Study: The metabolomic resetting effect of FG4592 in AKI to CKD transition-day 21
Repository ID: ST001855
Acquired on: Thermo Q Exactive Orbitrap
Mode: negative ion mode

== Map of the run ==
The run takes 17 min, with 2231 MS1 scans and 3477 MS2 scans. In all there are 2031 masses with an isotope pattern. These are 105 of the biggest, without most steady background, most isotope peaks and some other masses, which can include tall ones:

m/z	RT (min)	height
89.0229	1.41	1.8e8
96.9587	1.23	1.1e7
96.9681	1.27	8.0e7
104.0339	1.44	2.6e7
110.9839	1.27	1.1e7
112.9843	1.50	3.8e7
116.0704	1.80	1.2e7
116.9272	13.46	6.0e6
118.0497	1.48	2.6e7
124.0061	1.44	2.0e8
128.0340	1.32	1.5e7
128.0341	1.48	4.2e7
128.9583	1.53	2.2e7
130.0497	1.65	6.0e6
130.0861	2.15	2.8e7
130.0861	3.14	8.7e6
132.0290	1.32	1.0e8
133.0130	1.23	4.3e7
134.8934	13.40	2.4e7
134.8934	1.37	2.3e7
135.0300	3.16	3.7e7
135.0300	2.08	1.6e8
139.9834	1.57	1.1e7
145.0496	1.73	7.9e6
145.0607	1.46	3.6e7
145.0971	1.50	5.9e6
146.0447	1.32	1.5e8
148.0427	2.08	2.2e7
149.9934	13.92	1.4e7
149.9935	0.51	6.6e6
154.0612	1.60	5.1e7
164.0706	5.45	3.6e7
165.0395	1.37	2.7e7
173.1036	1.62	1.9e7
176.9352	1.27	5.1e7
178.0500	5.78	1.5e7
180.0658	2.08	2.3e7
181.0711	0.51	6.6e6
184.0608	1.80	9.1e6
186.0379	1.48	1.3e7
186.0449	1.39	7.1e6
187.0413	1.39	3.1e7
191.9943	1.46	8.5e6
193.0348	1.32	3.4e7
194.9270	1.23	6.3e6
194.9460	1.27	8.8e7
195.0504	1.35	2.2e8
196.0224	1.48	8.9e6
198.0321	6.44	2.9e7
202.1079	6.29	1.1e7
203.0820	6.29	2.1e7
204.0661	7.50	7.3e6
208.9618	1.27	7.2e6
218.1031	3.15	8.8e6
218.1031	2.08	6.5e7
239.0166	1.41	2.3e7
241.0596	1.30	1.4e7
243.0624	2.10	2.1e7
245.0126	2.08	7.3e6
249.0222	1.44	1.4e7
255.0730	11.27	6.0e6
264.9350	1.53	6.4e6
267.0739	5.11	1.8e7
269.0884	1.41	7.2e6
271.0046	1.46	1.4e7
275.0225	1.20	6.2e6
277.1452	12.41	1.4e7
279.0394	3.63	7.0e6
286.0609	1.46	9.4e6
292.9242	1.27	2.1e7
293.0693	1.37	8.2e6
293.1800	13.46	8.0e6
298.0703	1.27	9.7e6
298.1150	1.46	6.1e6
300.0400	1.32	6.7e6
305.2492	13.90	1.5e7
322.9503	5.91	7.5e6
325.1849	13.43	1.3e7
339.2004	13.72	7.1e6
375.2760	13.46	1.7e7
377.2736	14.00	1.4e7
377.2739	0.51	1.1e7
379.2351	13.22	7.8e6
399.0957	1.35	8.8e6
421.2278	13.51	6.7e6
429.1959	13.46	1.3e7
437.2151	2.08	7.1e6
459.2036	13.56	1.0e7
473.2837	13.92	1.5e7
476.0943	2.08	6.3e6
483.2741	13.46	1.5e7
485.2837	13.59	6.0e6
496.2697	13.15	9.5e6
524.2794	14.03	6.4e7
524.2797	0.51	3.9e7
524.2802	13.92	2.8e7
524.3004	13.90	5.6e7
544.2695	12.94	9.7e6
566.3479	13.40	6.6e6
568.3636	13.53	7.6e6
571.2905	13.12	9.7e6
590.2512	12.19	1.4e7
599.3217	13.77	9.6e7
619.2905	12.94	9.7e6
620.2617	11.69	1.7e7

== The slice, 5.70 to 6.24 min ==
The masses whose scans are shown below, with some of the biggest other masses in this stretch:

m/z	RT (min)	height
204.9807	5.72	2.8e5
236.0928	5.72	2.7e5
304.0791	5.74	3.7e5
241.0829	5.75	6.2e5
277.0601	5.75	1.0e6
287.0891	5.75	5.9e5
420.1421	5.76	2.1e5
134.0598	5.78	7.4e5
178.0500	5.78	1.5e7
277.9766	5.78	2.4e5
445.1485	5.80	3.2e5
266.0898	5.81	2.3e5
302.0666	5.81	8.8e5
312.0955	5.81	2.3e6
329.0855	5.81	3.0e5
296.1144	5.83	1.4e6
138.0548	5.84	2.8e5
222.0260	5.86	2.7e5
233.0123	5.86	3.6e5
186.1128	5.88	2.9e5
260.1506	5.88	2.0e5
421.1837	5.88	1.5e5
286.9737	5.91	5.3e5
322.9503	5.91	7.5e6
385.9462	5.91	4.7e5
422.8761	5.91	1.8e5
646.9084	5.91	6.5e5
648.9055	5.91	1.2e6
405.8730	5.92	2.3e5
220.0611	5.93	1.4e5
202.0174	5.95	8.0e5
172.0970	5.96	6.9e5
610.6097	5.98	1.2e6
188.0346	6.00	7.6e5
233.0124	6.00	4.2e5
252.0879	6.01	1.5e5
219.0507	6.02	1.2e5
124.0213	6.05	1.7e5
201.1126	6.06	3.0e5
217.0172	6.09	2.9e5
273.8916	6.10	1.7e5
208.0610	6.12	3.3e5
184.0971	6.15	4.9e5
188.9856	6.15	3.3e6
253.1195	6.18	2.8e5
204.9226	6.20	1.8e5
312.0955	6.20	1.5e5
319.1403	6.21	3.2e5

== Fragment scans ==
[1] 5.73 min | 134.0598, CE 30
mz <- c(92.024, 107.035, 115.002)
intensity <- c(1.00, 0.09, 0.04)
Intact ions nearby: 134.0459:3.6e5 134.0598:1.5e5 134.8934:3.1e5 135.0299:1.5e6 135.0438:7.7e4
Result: Tentative composition C8H8NO-. The spectrum may be mixed.

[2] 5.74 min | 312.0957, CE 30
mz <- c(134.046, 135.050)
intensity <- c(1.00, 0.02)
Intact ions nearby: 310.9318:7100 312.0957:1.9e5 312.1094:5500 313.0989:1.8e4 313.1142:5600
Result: The ion is C11H14N5O6-. Confidence 1.00. Class: Purine nucleosides.

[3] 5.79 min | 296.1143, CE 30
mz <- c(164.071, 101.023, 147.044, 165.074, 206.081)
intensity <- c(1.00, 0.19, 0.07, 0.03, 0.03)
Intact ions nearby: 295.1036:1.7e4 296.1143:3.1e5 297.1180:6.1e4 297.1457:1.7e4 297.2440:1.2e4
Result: Ion C14H18NO6-, likely [M-H]- of C14H19NO6; structure open. Confidence 0.98. Class: Carboxylic acids and derivatives.
Assigned peaks:
- m/z 101.023 C4H5O3-
- m/z 147.044 C9H7O2-
- m/z 164.071 C9H10NO2-
Candidates for C14H19NO6 [M-H]-, with the chance of each:
- 0.25 O=C(O)C(Cc1ccccc1)NC1OC(CO)C(O)C1O
- 0.15 O=C(O)C(Cc1ccccc1)NCC(=O)C(O)C(O)CO
- 0.09 O=C(O)C(Cc1ccccc1)NCC1(O)OCC(O)C1O
- 0.04 O=C(O)C(Cc1ccccc1)NC1OCC(O)C(O)C1O (in silico)
- 0.47 not listed

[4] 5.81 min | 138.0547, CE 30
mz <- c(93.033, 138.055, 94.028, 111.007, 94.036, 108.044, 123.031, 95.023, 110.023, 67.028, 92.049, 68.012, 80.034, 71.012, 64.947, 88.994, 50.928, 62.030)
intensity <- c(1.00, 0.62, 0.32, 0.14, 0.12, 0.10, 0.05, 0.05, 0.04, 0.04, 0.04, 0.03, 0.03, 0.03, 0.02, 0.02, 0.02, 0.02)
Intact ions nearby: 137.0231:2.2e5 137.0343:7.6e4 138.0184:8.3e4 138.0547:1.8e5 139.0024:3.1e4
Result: The ion is C7H8NO2-. Confidence 0.91.
Assigned peaks:
- m/z 93.033 C6H5O-
- m/z 94.028 C5H4NO-
- m/z 108.044 C6H6NO-
- m/z 110.023 C5H4NO2-
- m/z 138.055 C7H8NO2- (precursor)

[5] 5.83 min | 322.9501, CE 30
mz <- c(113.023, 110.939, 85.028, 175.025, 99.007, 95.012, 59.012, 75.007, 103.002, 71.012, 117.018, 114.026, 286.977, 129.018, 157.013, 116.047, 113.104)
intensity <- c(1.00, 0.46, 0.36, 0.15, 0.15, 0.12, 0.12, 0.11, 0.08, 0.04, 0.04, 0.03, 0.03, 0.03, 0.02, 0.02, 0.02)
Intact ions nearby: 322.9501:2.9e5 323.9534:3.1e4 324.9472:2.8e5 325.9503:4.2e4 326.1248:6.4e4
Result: Tentatively Urochloralic acid, O=C(O)C1OC(OCC(Cl)(Cl)Cl)C(O)C(O)C1O or a related isomer (C8H11Cl3O7, [M-H]-). Confidence 0.51. Class: Organooxygen compounds.
Assigned peaks:
- m/z 59.012 C2H3O2-
- m/z 71.012 C3H3O2-
- m/z 75.007 C2H3O3-
- m/z 85.028 C4H5O2-
- m/z 95.012 C5H3O2-
- m/z 99.007 C4H3O3-
- m/z 103.002 C3H3O4-
- m/z 110.939 C2HCl2O-
- m/z 113.023 C5H5O3-
- m/z 117.018 C4H5O4-
- m/z 175.025 C6H7O6-
Candidates for C8H11Cl3O7 [M-H]-, with the chance of each:
- 0.33 Urochloralic acid, O=C(O)C1OC(OCC(Cl)(Cl)Cl)C(O)C(O)C1O
- 0.12 O=C(O)C1OC(OC(Cl)(Cl)CCl)C(O)C(O)C1O
- 0.05 O=C(O)C1OC(OC(Cl)C(Cl)Cl)C(O)C(O)C1O (in silico)
- 0.50 not listed

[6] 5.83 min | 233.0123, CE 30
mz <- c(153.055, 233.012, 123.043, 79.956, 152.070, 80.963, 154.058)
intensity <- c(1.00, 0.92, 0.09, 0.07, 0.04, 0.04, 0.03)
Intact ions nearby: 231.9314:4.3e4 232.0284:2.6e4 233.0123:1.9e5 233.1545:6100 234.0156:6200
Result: Ion C8H9O6S-, likely [M-H]- of C8H10O6S; structure open. Confidence 0.99. Class: Organic sulfuric acids and derivatives.
Assigned peaks:
- m/z 123.043 C7H7O2-
- m/z 153.055 C8H9O3-
- m/z 233.012 C8H9O6S- (precursor)
Candidates for C8H10O6S [M-H]-, with the chance of each:
- 0.09 Hydroxy Tyrosol 4-Sulfate, O=S(=O)(O)Oc1ccc(CCO)cc1O
- 0.06 Hydroxytyrosol 3'-sulfate, O=S(=O)(O)Oc1cc(CCO)ccc1O
- 0.85 not listed

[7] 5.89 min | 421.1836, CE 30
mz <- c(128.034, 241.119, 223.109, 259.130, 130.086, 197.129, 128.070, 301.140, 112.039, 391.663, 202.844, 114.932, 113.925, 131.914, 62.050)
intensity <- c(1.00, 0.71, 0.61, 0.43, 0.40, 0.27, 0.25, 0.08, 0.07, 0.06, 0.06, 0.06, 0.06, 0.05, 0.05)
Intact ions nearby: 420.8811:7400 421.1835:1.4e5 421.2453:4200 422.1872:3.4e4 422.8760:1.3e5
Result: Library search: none. No formula scored well. Precursor loses C6H10O5 to 259.130, C6H12O6 to 241.119.

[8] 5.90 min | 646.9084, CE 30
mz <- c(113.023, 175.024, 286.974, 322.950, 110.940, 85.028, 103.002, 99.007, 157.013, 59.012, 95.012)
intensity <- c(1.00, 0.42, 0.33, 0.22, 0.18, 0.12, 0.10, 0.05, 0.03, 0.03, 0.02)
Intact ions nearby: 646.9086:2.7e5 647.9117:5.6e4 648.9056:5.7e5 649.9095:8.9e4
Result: Comes out with scan 5, and together they fit one molecule, C8H11Cl3O7, as [M-H]- there and [2M-H]- here. So this ion is probably C16H21Cl6O14-.
Assigned peaks:
- m/z 85.028 C4H5O2-
- m/z 99.007 C4H3O3-
- m/z 103.002 C3H3O4-
- m/z 110.940 C2HCl2O-
- m/z 113.023 C5H5O3-
- m/z 175.024 C6H7O6-

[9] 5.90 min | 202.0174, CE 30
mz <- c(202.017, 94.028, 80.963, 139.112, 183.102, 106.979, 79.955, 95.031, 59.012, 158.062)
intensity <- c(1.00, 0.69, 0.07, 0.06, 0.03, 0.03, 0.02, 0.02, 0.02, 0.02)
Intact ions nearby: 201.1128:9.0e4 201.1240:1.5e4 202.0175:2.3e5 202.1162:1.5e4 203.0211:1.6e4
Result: Ion C7H8NO4S-, likely [M-H]- of C7H9NO4S; structure open. Confidence 0.89.
Assigned peaks:
- m/z 80.963 HO3S-
- m/z 94.028 C5H4NO-
- m/z 106.979 C2H3O3S-
- m/z 202.017 C7H8NO4S- (precursor)

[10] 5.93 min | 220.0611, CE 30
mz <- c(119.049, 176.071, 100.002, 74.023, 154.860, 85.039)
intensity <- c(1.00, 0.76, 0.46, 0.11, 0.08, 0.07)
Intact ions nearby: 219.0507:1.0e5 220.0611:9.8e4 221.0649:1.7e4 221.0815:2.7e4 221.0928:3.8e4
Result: The ion is C11H10NO4-. Confidence 1.00. Class: Carboxylic acids and derivatives.
Assigned peaks:
- m/z 74.023 C2H4NO2-
- m/z 100.002 C3H2NO3-
- m/z 119.049 C8H7O-
- m/z 176.071 C10H10NO2-

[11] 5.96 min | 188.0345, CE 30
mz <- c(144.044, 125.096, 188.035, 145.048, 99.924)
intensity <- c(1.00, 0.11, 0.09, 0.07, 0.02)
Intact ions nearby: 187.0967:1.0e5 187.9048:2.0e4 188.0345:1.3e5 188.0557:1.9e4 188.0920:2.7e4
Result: Ion C10H6NO3-, likely [M-H]- of C10H7NO3; structure open. Confidence 0.99.
Assigned peaks:
- m/z 144.044 C9H6NO-
- m/z 188.035 C10H6NO3- (precursor)
Candidates for C10H7NO3 [M-H]-, with the chance of each:
- 0.36 Kynurenic acid, O=C(O)c1cc(=O)c2ccccc2[nH]1
- 0.04 4-oxo-1H-quinoline-3-carboxylic acid, O=C(O)c1cnc2ccccc2c1O
- 0.60 not listed

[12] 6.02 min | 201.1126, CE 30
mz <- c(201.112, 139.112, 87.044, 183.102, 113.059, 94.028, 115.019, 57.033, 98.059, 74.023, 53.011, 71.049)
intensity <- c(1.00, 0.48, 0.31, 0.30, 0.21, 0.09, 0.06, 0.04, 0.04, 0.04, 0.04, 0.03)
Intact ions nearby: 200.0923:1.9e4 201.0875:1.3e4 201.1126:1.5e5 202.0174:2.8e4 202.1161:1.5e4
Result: The ion is C10H17O4-. Confidence 1.00. Class: Fatty Acyls.
Assigned peaks:
- m/z 57.033 C3H5O-
- m/z 71.049 C4H7O-
- m/z 87.044 C4H7O2-
- m/z 113.059 C6H9O2-
- m/z 139.112 C9H15O-
- m/z 183.102 C10H15O3-
- m/z 201.112 C10H17O4- (precursor)

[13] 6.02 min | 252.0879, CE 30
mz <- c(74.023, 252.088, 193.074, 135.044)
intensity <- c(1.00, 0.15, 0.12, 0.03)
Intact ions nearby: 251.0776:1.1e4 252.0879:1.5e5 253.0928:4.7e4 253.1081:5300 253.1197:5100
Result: The ion is C12H14NO5-. Confidence 1.00. Class: Carboxylic acids and derivatives.
Assigned peaks:
- m/z 74.023 C2H4NO2-
- m/z 252.088 C12H14NO5- (precursor)

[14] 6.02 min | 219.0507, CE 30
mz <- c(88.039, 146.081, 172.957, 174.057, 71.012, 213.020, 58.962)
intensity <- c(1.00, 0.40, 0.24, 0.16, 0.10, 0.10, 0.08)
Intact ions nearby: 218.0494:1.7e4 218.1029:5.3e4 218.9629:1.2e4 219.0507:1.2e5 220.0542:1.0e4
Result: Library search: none. No formula scored well. Fragments with one fitting formula: 88.039 C3H6NO2-, 71.012 C3H3O2-.

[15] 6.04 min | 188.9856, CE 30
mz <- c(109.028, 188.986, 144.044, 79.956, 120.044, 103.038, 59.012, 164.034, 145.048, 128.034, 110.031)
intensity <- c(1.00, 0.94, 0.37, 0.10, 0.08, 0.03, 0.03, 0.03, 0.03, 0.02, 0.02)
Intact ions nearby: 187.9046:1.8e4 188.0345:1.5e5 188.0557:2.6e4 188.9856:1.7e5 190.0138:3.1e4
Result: Ion C6H5O5S-, likely [M-H]- of C6H6O5S; structure open. Confidence 1.00. Class: Organic sulfuric acids and derivatives.
Assigned peaks:
- m/z 109.028 C6H5O2-
- m/z 188.986 C6H5O5S- (precursor)
Candidates for C6H6O5S [M-H]-, with the chance of each:
- 0.17 Pyrocatechol sulfate, O=S(=O)(O)Oc1ccccc1O
- 0.04 resorcinol sulfate, O=S(=O)(O)Oc1cccc(O)c1
- 0.79 not listed

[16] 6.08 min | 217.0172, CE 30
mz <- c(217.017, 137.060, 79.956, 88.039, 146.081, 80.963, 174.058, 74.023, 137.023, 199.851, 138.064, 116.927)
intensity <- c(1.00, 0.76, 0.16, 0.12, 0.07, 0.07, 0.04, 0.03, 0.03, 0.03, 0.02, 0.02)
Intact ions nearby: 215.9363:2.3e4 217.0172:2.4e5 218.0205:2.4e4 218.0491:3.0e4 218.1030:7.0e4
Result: Ion C8H9O5S-, likely [M-H]- of C8H10O5S; structure open. Confidence 0.99. Class: Organic sulfuric acids and derivatives.
Assigned peaks:
- m/z 80.963 HO3S-
- m/z 137.060 C8H9O2-
- m/z 217.017 C8H9O5S- (precursor)
Candidates for C8H10O5S [M-H]-, with the chance of each:
- 0.12 2-methoxy-4-methylphenol sulfate, COc1cc(C)ccc1OS(=O)(=O)O
- 0.10 (5-ethyl-2-hydroxyphenyl)oxidanesulfonic acid, CCc1ccc(O)c(OS(=O)(=O)O)c1
- 0.04 Tyrosol 4-sulfate, O=S(=O)(O)Oc1ccc(CCO)cc1
- 0.03 (4-ethyl-2-hydroxyphenyl) hydrogen sulfate, CCc1ccc(OS(=O)(=O)O)c(O)c1 (in silico)
- 0.71 not listed

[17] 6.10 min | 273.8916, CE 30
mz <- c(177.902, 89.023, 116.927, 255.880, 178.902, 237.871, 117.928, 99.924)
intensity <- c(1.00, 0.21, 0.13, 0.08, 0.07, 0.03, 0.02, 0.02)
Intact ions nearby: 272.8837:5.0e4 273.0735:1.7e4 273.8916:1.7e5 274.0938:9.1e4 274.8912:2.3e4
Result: Likely inorganic or metal-containing ion. Confidence 0.80.

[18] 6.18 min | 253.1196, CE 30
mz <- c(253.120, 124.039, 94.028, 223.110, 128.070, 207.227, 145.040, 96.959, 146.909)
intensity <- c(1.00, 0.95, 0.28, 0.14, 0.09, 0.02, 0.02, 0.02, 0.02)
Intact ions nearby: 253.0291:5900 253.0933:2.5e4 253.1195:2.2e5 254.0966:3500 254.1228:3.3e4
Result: Ion C12H17N2O4-, likely [M-H]- of C12H18N2O4; structure open. Confidence 1.00.
Assigned peaks:
- m/z 94.028 C5H4NO-
- m/z 124.039 C6H6NO2-
- m/z 128.070 C6H10NO2-
- m/z 253.120 C12H17N2O4- (precursor)
Candidates for C12H18N2O4 [M-H]-, with the chance of each:
- 0.23 pyrraline, NC(CCCCn1c(C=O)ccc1CO)C(=O)O
- 0.06 Pyridosine, Cc1cc(=O)c(O)cn1CCCCC(N)C(=O)O
- 0.03 NC(CCCC[n+]1cc([O-])cc(CO)c1)C(=O)O
- 0.03 CCCCC(Nn1c(C=O)ccc1CO)C(=O)O
- 0.65 not listed

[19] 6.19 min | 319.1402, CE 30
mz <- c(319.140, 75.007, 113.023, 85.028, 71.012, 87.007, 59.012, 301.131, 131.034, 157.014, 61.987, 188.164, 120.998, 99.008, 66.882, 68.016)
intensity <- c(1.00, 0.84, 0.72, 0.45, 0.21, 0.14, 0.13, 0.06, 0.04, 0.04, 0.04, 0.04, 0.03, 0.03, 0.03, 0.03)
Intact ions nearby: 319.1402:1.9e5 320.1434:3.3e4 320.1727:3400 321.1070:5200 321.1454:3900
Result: Ion C14H23O8-, likely [M-H]- of C14H24O8; structure open. Confidence 0.97.
Assigned peaks:
- m/z 59.012 C2H3O2-
- m/z 71.012 C3H3O2-
- m/z 75.007 C2H3O3-
- m/z 85.028 C4H5O2-
- m/z 87.007 C3H3O3-
- m/z 113.023 C5H5O3-
- m/z 131.034 C5H7O4-
- m/z 157.014 C6H5O5-
- m/z 319.140 C14H23O8- (precursor)

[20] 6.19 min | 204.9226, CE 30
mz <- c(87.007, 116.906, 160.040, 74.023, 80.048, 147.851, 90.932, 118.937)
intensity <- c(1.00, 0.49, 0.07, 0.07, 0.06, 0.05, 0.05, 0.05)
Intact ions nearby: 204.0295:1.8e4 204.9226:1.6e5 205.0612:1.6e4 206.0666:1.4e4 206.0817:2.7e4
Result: The ion is C4H4Cl3O3-. Confidence 0.94.
Assigned peaks:
- m/z 87.007 C3H3O3-
- m/z 116.906 CCl3-

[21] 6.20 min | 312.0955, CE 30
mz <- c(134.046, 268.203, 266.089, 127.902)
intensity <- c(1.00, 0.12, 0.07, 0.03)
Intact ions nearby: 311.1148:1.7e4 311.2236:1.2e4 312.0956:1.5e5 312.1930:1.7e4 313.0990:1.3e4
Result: The ion is C11H14N5O6-. Confidence 1.00.
Assigned peaks:
- m/z 266.089 C10H12N5O4-

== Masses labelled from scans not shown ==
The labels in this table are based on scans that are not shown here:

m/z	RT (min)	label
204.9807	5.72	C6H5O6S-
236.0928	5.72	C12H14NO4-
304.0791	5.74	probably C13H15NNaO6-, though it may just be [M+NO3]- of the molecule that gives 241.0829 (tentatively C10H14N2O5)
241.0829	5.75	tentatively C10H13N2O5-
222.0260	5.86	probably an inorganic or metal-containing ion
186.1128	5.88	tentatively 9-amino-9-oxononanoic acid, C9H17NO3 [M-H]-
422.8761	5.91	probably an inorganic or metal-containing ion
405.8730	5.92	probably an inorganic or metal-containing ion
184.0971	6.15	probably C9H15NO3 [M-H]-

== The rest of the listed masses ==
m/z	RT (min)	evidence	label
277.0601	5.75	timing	probably [M+Cl]- of the molecule that gives 241.0829 (tentatively C10H14N2O5)
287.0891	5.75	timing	probably [M+HCOO]- of the molecule that gives 241.0829 (tentatively C10H14N2O5)
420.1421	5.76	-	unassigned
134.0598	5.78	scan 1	tentatively C8H8NO- (the spectrum may be mixed)
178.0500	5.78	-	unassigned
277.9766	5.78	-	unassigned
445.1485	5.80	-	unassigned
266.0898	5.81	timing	probably [M-H]- of the molecule that gives 312.0955 (C10H13N5O4)
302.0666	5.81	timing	probably [M+Cl]- of the molecule that gives 312.0955 (C10H13N5O4)
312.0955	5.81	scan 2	C11H14N5O6-, which with 266.0898, 302.0666 and 329.0855 fits [M+HCOO]- of C10H13N5O4
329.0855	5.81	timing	probably [M+NO3]- of the molecule that gives 312.0955 (C10H13N5O4)
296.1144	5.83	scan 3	probably C14H19NO6 [M-H]-
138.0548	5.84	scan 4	C7H8NO2-
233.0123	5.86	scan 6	probably C8H10O6S [M-H]-
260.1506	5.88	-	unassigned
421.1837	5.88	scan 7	unassigned
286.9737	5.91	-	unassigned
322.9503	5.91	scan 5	tentatively Urochloralic acid or an isomer, C8H11Cl3O7 [M-H]-
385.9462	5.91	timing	probably [M+NO3]- of the molecule that gives 322.9503 (tentatively Urochloralic acid or an isomer)
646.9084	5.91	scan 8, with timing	probably [2M-H]- of the molecule that gives 322.9503 (tentatively Urochloralic acid or an isomer)
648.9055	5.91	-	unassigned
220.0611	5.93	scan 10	C11H10NO4-
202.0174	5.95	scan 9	probably C7H9NO4S [M-H]-
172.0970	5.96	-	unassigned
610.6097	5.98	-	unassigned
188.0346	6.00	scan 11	probably C10H7NO3 [M-H]-
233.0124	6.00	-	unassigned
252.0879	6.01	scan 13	C12H14NO5-
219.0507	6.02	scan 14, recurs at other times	unassigned (perhaps background, or a peak's tail)
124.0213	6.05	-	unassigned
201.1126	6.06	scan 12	C10H17O4-
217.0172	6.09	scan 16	probably C8H10O5S [M-H]-
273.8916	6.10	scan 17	probably an inorganic or metal-containing ion
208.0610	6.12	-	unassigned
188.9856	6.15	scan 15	probably C6H6O5S [M-H]-
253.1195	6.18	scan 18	probably C12H18N2O4 [M-H]-
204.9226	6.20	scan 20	C4H4Cl3O3-
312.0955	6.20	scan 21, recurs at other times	C11H14N5O6- (perhaps background, or a peak's tail)
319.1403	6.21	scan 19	probably C14H24O8 [M-H]-

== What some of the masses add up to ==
- At 5.75 min, 3 masses probably come from one molecule, C10H14N2O5: 241.0829 [M-H]-, 287.0891 [M+HCOO]- and 277.0601 [M+Cl]-.
- At 5.81 min, 4 masses probably come from one molecule, C10H13N5O4: 312.0955 [M+HCOO]-, 266.0898 [M-H]-, 302.0666 [M+Cl]- and 329.0855 [M+NO3]-.
- At 5.91 min, 3 masses probably come from one molecule, tentatively Urochloralic acid or an isomer (C8H11Cl3O7): 322.9503 [M-H]-, 385.9462 [M+NO3]- and 646.9084 [2M-H]-.